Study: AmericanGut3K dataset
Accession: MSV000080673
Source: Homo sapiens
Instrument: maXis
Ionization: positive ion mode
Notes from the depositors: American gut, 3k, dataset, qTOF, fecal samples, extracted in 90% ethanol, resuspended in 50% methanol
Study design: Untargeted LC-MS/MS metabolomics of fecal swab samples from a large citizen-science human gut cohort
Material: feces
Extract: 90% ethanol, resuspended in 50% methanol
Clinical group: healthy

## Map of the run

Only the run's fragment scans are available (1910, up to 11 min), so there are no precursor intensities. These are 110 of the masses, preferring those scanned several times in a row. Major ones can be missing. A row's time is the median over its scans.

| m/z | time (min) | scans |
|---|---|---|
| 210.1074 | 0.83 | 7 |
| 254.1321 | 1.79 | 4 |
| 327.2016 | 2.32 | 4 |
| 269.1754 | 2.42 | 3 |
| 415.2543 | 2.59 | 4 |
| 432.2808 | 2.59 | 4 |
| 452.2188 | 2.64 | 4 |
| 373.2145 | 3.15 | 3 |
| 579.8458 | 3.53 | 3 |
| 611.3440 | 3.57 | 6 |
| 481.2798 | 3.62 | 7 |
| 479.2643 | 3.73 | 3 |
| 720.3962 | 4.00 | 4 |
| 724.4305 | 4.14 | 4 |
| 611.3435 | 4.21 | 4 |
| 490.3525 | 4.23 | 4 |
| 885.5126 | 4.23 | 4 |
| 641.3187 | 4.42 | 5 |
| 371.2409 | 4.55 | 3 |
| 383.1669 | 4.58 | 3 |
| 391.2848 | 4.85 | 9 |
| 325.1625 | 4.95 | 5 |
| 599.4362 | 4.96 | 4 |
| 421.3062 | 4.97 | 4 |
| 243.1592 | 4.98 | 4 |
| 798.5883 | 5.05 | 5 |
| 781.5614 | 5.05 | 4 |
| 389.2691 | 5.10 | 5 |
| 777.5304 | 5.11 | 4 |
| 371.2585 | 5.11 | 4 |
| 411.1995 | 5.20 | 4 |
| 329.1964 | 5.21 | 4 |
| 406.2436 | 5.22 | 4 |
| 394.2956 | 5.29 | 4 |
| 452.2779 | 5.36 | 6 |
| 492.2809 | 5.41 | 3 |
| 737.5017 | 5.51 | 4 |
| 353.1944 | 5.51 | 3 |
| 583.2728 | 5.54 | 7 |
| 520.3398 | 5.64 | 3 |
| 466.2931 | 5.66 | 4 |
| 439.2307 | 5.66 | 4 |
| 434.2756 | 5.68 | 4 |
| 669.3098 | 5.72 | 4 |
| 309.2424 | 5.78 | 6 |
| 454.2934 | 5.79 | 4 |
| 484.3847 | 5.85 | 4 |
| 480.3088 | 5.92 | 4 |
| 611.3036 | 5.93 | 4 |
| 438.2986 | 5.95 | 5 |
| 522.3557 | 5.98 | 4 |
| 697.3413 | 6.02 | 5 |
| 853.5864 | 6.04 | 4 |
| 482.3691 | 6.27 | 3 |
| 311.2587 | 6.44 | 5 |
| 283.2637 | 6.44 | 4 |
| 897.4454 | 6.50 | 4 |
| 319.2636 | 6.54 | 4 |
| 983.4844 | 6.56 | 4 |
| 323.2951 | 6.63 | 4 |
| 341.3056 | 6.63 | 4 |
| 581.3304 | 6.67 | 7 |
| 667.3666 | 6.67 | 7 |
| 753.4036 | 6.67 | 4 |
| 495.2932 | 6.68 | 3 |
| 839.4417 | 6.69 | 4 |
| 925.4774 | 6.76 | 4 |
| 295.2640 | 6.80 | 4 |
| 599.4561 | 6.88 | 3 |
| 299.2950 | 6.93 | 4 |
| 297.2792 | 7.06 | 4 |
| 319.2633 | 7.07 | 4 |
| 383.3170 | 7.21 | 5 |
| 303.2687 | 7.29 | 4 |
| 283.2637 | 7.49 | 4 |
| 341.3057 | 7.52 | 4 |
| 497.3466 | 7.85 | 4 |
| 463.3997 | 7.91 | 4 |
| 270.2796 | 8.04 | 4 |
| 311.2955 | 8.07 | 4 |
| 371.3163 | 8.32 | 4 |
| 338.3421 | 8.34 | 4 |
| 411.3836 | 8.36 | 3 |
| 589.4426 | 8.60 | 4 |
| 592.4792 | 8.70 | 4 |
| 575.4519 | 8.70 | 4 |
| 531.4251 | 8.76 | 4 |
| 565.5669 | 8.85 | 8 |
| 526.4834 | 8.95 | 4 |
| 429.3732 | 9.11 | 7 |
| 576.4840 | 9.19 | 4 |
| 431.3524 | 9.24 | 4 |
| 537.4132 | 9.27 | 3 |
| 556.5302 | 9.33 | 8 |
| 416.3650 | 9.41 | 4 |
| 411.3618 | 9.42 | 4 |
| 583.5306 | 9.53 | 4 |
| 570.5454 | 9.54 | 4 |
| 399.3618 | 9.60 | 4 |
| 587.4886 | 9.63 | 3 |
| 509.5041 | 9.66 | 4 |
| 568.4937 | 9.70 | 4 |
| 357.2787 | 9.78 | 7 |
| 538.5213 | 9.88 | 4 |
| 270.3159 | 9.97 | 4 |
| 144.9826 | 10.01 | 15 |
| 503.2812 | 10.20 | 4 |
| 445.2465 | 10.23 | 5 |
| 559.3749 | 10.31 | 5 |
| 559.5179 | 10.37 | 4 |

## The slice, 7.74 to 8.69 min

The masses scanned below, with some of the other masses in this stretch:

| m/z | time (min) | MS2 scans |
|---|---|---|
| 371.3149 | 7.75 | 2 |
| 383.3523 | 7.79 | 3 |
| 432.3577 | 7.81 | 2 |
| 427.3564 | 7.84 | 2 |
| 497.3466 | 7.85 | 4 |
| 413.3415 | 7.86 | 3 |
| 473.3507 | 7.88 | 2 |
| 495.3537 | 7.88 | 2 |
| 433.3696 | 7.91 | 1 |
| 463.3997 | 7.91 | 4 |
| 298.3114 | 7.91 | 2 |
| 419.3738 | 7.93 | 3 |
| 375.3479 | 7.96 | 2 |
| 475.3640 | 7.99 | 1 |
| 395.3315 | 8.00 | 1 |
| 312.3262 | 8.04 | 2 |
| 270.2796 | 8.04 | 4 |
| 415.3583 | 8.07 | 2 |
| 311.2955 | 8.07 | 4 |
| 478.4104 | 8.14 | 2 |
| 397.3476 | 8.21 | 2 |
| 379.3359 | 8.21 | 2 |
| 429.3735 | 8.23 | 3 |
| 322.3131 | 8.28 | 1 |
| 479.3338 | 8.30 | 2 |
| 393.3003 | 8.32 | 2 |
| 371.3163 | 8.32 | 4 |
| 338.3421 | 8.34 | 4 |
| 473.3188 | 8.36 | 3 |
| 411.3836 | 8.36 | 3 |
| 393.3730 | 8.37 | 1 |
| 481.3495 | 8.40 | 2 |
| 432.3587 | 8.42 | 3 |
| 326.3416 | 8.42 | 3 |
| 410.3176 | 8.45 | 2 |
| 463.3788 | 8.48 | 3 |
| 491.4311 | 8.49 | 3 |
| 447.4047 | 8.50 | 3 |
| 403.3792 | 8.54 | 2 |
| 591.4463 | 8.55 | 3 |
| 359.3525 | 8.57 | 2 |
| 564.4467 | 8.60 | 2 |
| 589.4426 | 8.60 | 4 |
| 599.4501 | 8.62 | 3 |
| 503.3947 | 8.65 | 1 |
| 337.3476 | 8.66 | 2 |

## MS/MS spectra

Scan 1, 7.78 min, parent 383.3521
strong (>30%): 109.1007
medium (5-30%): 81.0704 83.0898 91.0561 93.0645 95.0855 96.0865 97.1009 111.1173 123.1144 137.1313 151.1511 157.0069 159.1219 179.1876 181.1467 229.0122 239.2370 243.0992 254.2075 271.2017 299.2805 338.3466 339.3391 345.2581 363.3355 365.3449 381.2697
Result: Ion formula C24H47O3+; adduct and structure open. Confidence 0.99.
Annotated peaks:
- 239.2370 C16H31O+
- 111.1173 C8H15+
- 109.1007 C8H13+
- 97.1009 C7H13+
- 95.0855 C7H11+
- 81.0704 C6H9+

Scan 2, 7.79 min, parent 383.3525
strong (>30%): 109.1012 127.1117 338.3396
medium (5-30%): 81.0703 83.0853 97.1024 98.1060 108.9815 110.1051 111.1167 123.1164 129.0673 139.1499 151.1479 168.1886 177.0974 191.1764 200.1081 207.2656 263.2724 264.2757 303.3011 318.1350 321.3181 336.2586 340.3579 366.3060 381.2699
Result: Ion formula C24H47O3+; adduct and structure open. Confidence 0.99.
Annotated peaks:
- 151.1479 C11H19+
- 127.1117 C8H15O+
- 123.1164 C9H15+
- 111.1167 C8H15+
- 109.1012 C8H13+
- 83.0853 C6H11+
- 81.0703 C6H9+

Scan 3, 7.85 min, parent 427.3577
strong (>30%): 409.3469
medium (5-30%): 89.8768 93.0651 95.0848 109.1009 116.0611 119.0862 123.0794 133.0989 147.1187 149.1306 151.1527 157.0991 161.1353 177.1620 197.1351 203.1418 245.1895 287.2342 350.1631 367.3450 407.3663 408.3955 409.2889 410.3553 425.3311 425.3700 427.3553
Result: Ion formula C29H47O2+; adduct and structure open. Confidence 0.98.
Annotated peaks:
- 427.3553 precursor
- 410.3553 C29H46O+•
- 409.3469 C29H45O+ (H2O lost)
- 245.1895 C17H25O+
- 119.0862 C9H11+
- 109.1009 C8H13+
- 95.0848 C7H11+

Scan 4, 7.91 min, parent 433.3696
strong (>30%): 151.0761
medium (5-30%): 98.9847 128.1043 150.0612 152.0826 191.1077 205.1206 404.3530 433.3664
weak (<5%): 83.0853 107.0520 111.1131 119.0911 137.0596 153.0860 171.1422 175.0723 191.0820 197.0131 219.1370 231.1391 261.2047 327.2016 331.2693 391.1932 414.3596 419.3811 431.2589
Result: Ion formula probably C28H49O3+. This scan alone may not settle the call. Confidence 0.78.
Annotated peaks:
- 433.3664 precursor
- 191.1077 C12H15O2+
- 152.0826 C9H12O2+•
- 151.0761 C9H11O2+

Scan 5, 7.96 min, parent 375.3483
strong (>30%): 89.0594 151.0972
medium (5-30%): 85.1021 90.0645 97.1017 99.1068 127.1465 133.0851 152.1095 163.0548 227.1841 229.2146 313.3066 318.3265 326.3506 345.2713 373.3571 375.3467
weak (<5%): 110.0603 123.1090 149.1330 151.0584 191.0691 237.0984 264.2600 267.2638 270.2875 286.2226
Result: [M+H]+ of C22H46O4; a weak lead is 2-[2-(2-hexadecoxyethoxy)ethoxy]ethanol, CCCCCCCCCCCCCCCCOCCOCCOCCO or something close to it. This scan alone may not settle the call. Confidence 0.58.
Annotated peaks:
- 375.3467 precursor
- 151.0972 C6H15O4+
- 149.1330 C11H17+
- 97.1017 C7H13+
- 85.1021 C6H13+

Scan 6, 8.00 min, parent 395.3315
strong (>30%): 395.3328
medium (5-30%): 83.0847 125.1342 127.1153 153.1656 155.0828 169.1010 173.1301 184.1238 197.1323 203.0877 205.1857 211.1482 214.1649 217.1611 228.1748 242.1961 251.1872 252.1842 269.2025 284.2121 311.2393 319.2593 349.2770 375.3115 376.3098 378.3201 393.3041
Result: Ion formula probably C28H43O+.

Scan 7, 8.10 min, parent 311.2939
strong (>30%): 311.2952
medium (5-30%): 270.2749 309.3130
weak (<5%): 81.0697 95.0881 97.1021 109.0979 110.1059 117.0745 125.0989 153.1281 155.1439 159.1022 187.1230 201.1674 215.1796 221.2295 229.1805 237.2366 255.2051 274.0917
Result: Ion formula C20H39O2+; adduct and structure open. This scan alone may not settle the call.

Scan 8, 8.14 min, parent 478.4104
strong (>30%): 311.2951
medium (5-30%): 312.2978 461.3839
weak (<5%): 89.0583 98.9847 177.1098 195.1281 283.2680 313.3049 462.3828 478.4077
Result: Ion formula C26H56NO6+; adduct and structure open. Some main peaks are unassigned, so the spectrum may be mixed.

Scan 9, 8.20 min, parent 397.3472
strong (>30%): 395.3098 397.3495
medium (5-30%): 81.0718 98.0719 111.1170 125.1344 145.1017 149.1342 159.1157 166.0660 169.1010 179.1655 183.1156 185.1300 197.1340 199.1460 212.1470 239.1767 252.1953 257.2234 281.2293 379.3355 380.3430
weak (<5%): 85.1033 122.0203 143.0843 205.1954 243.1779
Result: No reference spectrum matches. No confident formula. Losses from the precursor: H2O to 379.3355. By mass alone: 169.1010 C13H13+, 145.1017 C11H13+, 111.1170 C8H15+.

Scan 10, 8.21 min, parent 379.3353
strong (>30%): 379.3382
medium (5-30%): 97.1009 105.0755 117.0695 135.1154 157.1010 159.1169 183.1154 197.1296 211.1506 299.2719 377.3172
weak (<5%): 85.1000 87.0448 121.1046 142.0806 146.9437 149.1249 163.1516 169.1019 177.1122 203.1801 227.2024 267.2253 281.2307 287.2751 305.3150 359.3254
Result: Ion formula probably C28H43+. Another ion of the same compound would help confirm this.

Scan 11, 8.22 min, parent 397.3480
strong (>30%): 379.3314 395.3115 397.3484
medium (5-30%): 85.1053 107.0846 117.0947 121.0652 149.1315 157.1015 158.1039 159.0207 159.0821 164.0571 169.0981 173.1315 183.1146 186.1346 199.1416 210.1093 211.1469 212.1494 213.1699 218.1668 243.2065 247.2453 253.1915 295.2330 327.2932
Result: Ion formula probably C28H45O+. This scan alone may not settle the call. Some main peaks are unassigned, so the spectrum may be mixed.

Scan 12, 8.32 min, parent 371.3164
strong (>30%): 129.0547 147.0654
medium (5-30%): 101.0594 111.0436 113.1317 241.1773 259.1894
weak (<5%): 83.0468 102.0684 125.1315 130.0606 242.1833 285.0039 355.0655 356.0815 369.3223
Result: [M+H]+ of Di(2-ethylhexyl) adipate (C22H42O4); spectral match. CCCCC(CC)COC(=O)CCCCC(=O)OCC(CC)CCCC.
Annotated peaks:
- 147.0654 C6H11O4+
- 129.0547 C6H9O3+
- 111.0436 C6H7O2+
- 101.0594 C5H9O2+

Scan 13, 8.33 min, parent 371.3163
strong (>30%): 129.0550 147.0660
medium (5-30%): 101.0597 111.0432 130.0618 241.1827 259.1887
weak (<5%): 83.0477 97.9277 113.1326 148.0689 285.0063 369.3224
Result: Neutral formula C22H42O4 ([M+H]+); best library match Di(2-ethylhexyl) adipate, SMILES CCCCC(CC)COC(=O)CCCCC(=O)OCC(CC)CCCC.
Annotated peaks:
- 147.0660 C6H11O4+
- 129.0550 C6H9O3+
- 111.0432 C6H7O2+
- 101.0597 C5H9O2+

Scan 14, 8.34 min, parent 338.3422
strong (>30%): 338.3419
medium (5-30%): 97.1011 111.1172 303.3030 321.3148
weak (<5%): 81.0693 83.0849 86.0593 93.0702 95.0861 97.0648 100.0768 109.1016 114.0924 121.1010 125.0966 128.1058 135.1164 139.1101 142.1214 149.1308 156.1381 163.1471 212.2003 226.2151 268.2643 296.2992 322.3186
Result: Likely formula C22H43NO ([M+H]+, ion C22H44NO+). Confidence 0.97. Likely class: Fatty Acyls.
Annotated peaks:
- 338.3419 precursor
- 321.3148 C22H41O+ (NH3 lost)
- 268.2643 C17H34NO+ (C5H10 lost)
- 212.2003 C13H26NO+
- 156.1381 C9H18NO+
- 135.1164 C10H15+
- 125.0966 C8H13O+
- 121.1010 C9H13+
- 114.0924 C6H12NO+
- 111.1172 C8H15+
- 109.1016 C8H13+
- 97.1011 C7H13+
- 97.0648 C6H9O+
- 95.0861 C7H11+
- 93.0702 C7H9+
- 86.0593 C4H8NO+
- 83.0849 C6H11+
- 81.0693 C6H9+

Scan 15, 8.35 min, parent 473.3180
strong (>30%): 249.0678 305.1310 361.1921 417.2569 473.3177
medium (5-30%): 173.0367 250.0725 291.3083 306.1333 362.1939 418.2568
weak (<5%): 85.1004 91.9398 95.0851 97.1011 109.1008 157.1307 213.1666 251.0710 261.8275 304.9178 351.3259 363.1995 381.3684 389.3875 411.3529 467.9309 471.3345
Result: Likely formula C29H45O3P ([M+H]+, ion C29H46O3P+). Confidence 0.93.
Possible structures for C29H45O3P [M+H]+ (probability):
- CC(C)(C)c1ccc(OP(C)(=O)Oc2ccc(C(C)(C)C)cc2C(C)(C)C)c(C(C)(C)C)c1, p=25%
- bis(2,4-ditert-butylphenyl) methyl phosphite, COP(Oc1ccc(C(C)(C)C)cc1C(C)(C)C)Oc1ccc(C(C)(C)C)cc1C(C)(C)C, p=14%
- Cc1cc(C(C)(C)C)c(OP(O)Oc2ccc(C(C)(C)C)cc2C(C)(C)C)c(C(C)(C)C)c1, p=11%
- something else, p=50%
Annotated peaks:
- 473.3177 precursor
- 417.2569 C25H38O3P+ (C4H8 lost)
- 361.1921 C21H30O3P+
- 305.1310 C17H22O3P+
- 249.0678 C13H14O3P+
- 173.0367 C7H10O3P+
- 95.0851 C7H11+

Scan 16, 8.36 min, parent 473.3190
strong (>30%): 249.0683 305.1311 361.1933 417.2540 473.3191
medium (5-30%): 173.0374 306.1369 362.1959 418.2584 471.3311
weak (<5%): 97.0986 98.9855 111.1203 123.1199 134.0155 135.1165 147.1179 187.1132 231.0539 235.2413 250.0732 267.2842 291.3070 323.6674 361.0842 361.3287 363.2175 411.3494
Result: Likely formula C29H45O3P ([M+H]+, ion C29H46O3P+). Confidence 0.92.
Possible structures for C29H45O3P [M+H]+ (probability):
- CC(C)(C)c1ccc(OP(C)(=O)Oc2ccc(C(C)(C)C)cc2C(C)(C)C)c(C(C)(C)C)c1, p=25%
- bis(2,4-ditert-butylphenyl) methyl phosphite, COP(Oc1ccc(C(C)(C)C)cc1C(C)(C)C)Oc1ccc(C(C)(C)C)cc1C(C)(C)C, p=14%
- Cc1cc(C(C)(C)C)c(OP(O)Oc2ccc(C(C)(C)C)cc2C(C)(C)C)c(C(C)(C)C)c1, p=11%
- something else, p=50%
Annotated peaks:
- 473.3191 precursor
- 417.2540 C25H38O3P+ (C4H8 lost)
- 361.1933 C21H30O3P+
- 305.1311 C17H22O3P+
- 249.0683 C13H14O3P+

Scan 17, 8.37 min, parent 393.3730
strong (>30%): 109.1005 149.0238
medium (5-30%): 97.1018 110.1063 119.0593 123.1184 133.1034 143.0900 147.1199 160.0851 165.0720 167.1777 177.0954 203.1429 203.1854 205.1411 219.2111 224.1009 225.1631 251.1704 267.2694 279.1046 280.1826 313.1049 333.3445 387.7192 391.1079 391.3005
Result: Ion formula C26H49O2+; adduct and structure open. Confidence 0.92.
Annotated peaks:
- 219.2111 C16H27+
- 109.1005 C8H13+
- 97.1018 C7H13+

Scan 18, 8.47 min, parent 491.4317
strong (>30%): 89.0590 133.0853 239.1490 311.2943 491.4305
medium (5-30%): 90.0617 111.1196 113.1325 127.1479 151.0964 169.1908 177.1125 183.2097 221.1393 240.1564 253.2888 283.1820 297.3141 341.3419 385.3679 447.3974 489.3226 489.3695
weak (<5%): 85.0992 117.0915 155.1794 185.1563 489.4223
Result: Likely formula C28H58O6 ([M+H]+, ion C28H59O6+). Confidence 0.94. Likely class: Organooxygen compounds.
Possible structures for C28H58O6 [M+H]+ (probability):
- 2-[2-[2-[2-(2-octadecoxyethoxy)ethoxy]ethoxy]ethoxy]ethanol, CCCCCCCCCCCCCCCCCCOCCOCCOCCOCCOCCO, p=46%
- something else, p=54%
Annotated peaks:
- 491.4305 precursor
- 385.3679 C24H49O3+
- 341.3419 C22H45O2+
- 253.2888 C18H37+
- 239.1490 C10H23O6+
- 155.1794 C11H23+
- 151.0964 C6H15O4+
- 127.1479 C9H19+
- 117.0915 C6H13O2+
- 113.1325 C8H17+

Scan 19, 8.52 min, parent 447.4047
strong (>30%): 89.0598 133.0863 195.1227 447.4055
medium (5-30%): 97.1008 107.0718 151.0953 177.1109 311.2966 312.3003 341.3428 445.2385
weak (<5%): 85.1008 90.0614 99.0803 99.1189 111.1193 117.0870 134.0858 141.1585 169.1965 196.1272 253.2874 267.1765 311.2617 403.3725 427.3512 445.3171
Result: Likely formula C26H54O5 ([M+H]+, ion C26H55O5+). Confidence 0.93.
Possible structures for C26H54O5 [M+H]+ (probability):
- 2-[2-[2-(2-octadecoxyethoxy)ethoxy]ethoxy]ethanol, CCCCCCCCCCCCCCCCCCOCCOCCOCCOCCO, p=49%
- something else, p=51%
Annotated peaks:
- 447.4055 precursor
- 341.3428 C22H45O2+
- 195.1227 C8H19O5+
- 99.0803 C6H11O+
- 97.1008 C7H13+
- 85.1008 C6H13+

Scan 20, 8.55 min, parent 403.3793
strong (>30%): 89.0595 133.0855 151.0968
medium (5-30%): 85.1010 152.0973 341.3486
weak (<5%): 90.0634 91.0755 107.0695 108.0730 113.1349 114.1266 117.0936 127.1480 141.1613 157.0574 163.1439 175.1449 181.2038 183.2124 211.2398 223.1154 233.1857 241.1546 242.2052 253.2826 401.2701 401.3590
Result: Likely formula C24H50O4 ([M+H]+, ion C24H51O4+). Confidence 0.94. Likely class: Organooxygen compounds.
Possible structures for C24H50O4 [M+H]+ (probability):
- 2-[2-(2-octadecoxyethoxy)ethoxy]ethanol, CCCCCCCCCCCCCCCCCCOCCOCCOCCO, p=50%
- something else, p=50%
Annotated peaks:
- 151.0968 C6H15O4+
- 107.0695 C4H11O3+
- 85.1010 C6H13+

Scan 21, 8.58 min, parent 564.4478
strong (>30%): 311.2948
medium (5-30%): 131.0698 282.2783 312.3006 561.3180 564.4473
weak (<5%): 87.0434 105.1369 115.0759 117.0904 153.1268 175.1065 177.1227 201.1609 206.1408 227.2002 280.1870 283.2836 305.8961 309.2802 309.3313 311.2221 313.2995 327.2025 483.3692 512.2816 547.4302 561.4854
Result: Likely formula C30H58O8 ([M+NH4]+, ion C30H62NO8+). Confidence 0.94.
Possible structures for C30H58O8 [M+NH4]+ (probability):
- CCCCCCCCCCCCCCCCCC(=O)OCCOCCOCCOCCOCC(=O)OCC (in silico), p=14%
- CCCCCCCCCCCCCCCCCC(=O)OCCOCCOCCOCCOCCC(=O)OC, p=7%
- something else, p=79%
Annotated peaks:
- 564.4473 precursor
- 311.2948 C20H39O2+
- 282.2783 C18H36NO+
- 227.2002 C14H27O2+
- 131.0698 C6H11O3+
- 115.0759 C6H11O2+

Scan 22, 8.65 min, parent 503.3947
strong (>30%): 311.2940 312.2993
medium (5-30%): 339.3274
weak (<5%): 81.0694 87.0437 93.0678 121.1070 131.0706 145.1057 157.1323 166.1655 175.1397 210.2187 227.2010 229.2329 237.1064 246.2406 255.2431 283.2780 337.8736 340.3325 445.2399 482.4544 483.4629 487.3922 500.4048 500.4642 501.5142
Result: Ion formula probably C28H55O7+. This scan alone may not settle the call. Confidence 0.78.
Annotated peaks:
- 311.2940 C20H39O2+

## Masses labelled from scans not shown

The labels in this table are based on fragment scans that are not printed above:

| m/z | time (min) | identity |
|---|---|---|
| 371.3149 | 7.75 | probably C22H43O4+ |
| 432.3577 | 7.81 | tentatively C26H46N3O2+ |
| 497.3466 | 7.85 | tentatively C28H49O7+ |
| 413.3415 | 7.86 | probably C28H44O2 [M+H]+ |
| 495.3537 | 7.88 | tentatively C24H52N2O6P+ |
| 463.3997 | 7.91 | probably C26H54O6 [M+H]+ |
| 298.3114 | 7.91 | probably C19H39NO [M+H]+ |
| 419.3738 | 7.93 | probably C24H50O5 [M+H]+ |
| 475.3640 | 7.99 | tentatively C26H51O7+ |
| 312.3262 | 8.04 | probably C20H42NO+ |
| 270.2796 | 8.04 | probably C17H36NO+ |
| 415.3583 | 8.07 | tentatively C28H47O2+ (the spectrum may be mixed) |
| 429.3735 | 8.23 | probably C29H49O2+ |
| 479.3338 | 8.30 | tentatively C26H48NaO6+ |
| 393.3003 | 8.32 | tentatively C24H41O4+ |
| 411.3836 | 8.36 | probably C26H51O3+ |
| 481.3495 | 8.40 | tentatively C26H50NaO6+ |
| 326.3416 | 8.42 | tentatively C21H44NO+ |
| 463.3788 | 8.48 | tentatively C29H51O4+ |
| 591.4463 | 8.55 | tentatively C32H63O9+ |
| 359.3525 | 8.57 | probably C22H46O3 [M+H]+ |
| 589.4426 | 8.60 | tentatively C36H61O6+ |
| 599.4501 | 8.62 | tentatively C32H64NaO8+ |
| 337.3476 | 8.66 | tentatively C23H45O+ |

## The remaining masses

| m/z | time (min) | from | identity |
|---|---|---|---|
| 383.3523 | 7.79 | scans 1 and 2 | C24H47O3+ |
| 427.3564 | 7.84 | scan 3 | C29H47O2+ |
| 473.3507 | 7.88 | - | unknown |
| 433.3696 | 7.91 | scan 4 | tentatively C28H49O3+ |
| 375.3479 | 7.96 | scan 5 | tentatively 2-[2-(2-hexadecoxyethoxy)ethoxy]ethanol or an isomer, C22H46O4 [M+H]+, usually a lab contaminant |
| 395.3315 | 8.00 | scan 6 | tentatively C28H43O+ |
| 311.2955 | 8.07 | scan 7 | probably C20H39O2+ |
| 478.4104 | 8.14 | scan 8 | probably C26H56NO6+ (the spectrum may be mixed) |
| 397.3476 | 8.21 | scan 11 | tentatively C28H45O+ (the spectrum may be mixed) |
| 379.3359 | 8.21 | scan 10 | tentatively C28H43+ |
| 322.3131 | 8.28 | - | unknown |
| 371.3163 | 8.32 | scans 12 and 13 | putatively Di(2-ethylhexyl) adipate, C22H42O4 [M+H]+, usually a lab contaminant |
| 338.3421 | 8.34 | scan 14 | probably C22H43NO [M+H]+ |
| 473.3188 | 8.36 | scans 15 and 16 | probably C29H45O3P [M+H]+ |
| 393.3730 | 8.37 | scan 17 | C26H49O2+ |
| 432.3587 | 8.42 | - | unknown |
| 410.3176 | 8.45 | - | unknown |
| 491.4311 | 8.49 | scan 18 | probably C28H58O6 [M+H]+ |
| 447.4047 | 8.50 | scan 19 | probably C26H54O5 [M+H]+ |
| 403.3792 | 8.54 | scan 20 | probably C24H50O4 [M+H]+ |
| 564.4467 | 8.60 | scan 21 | probably C30H58O8 [M+NH4]+ |
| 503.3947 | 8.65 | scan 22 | tentatively C28H55O7+ |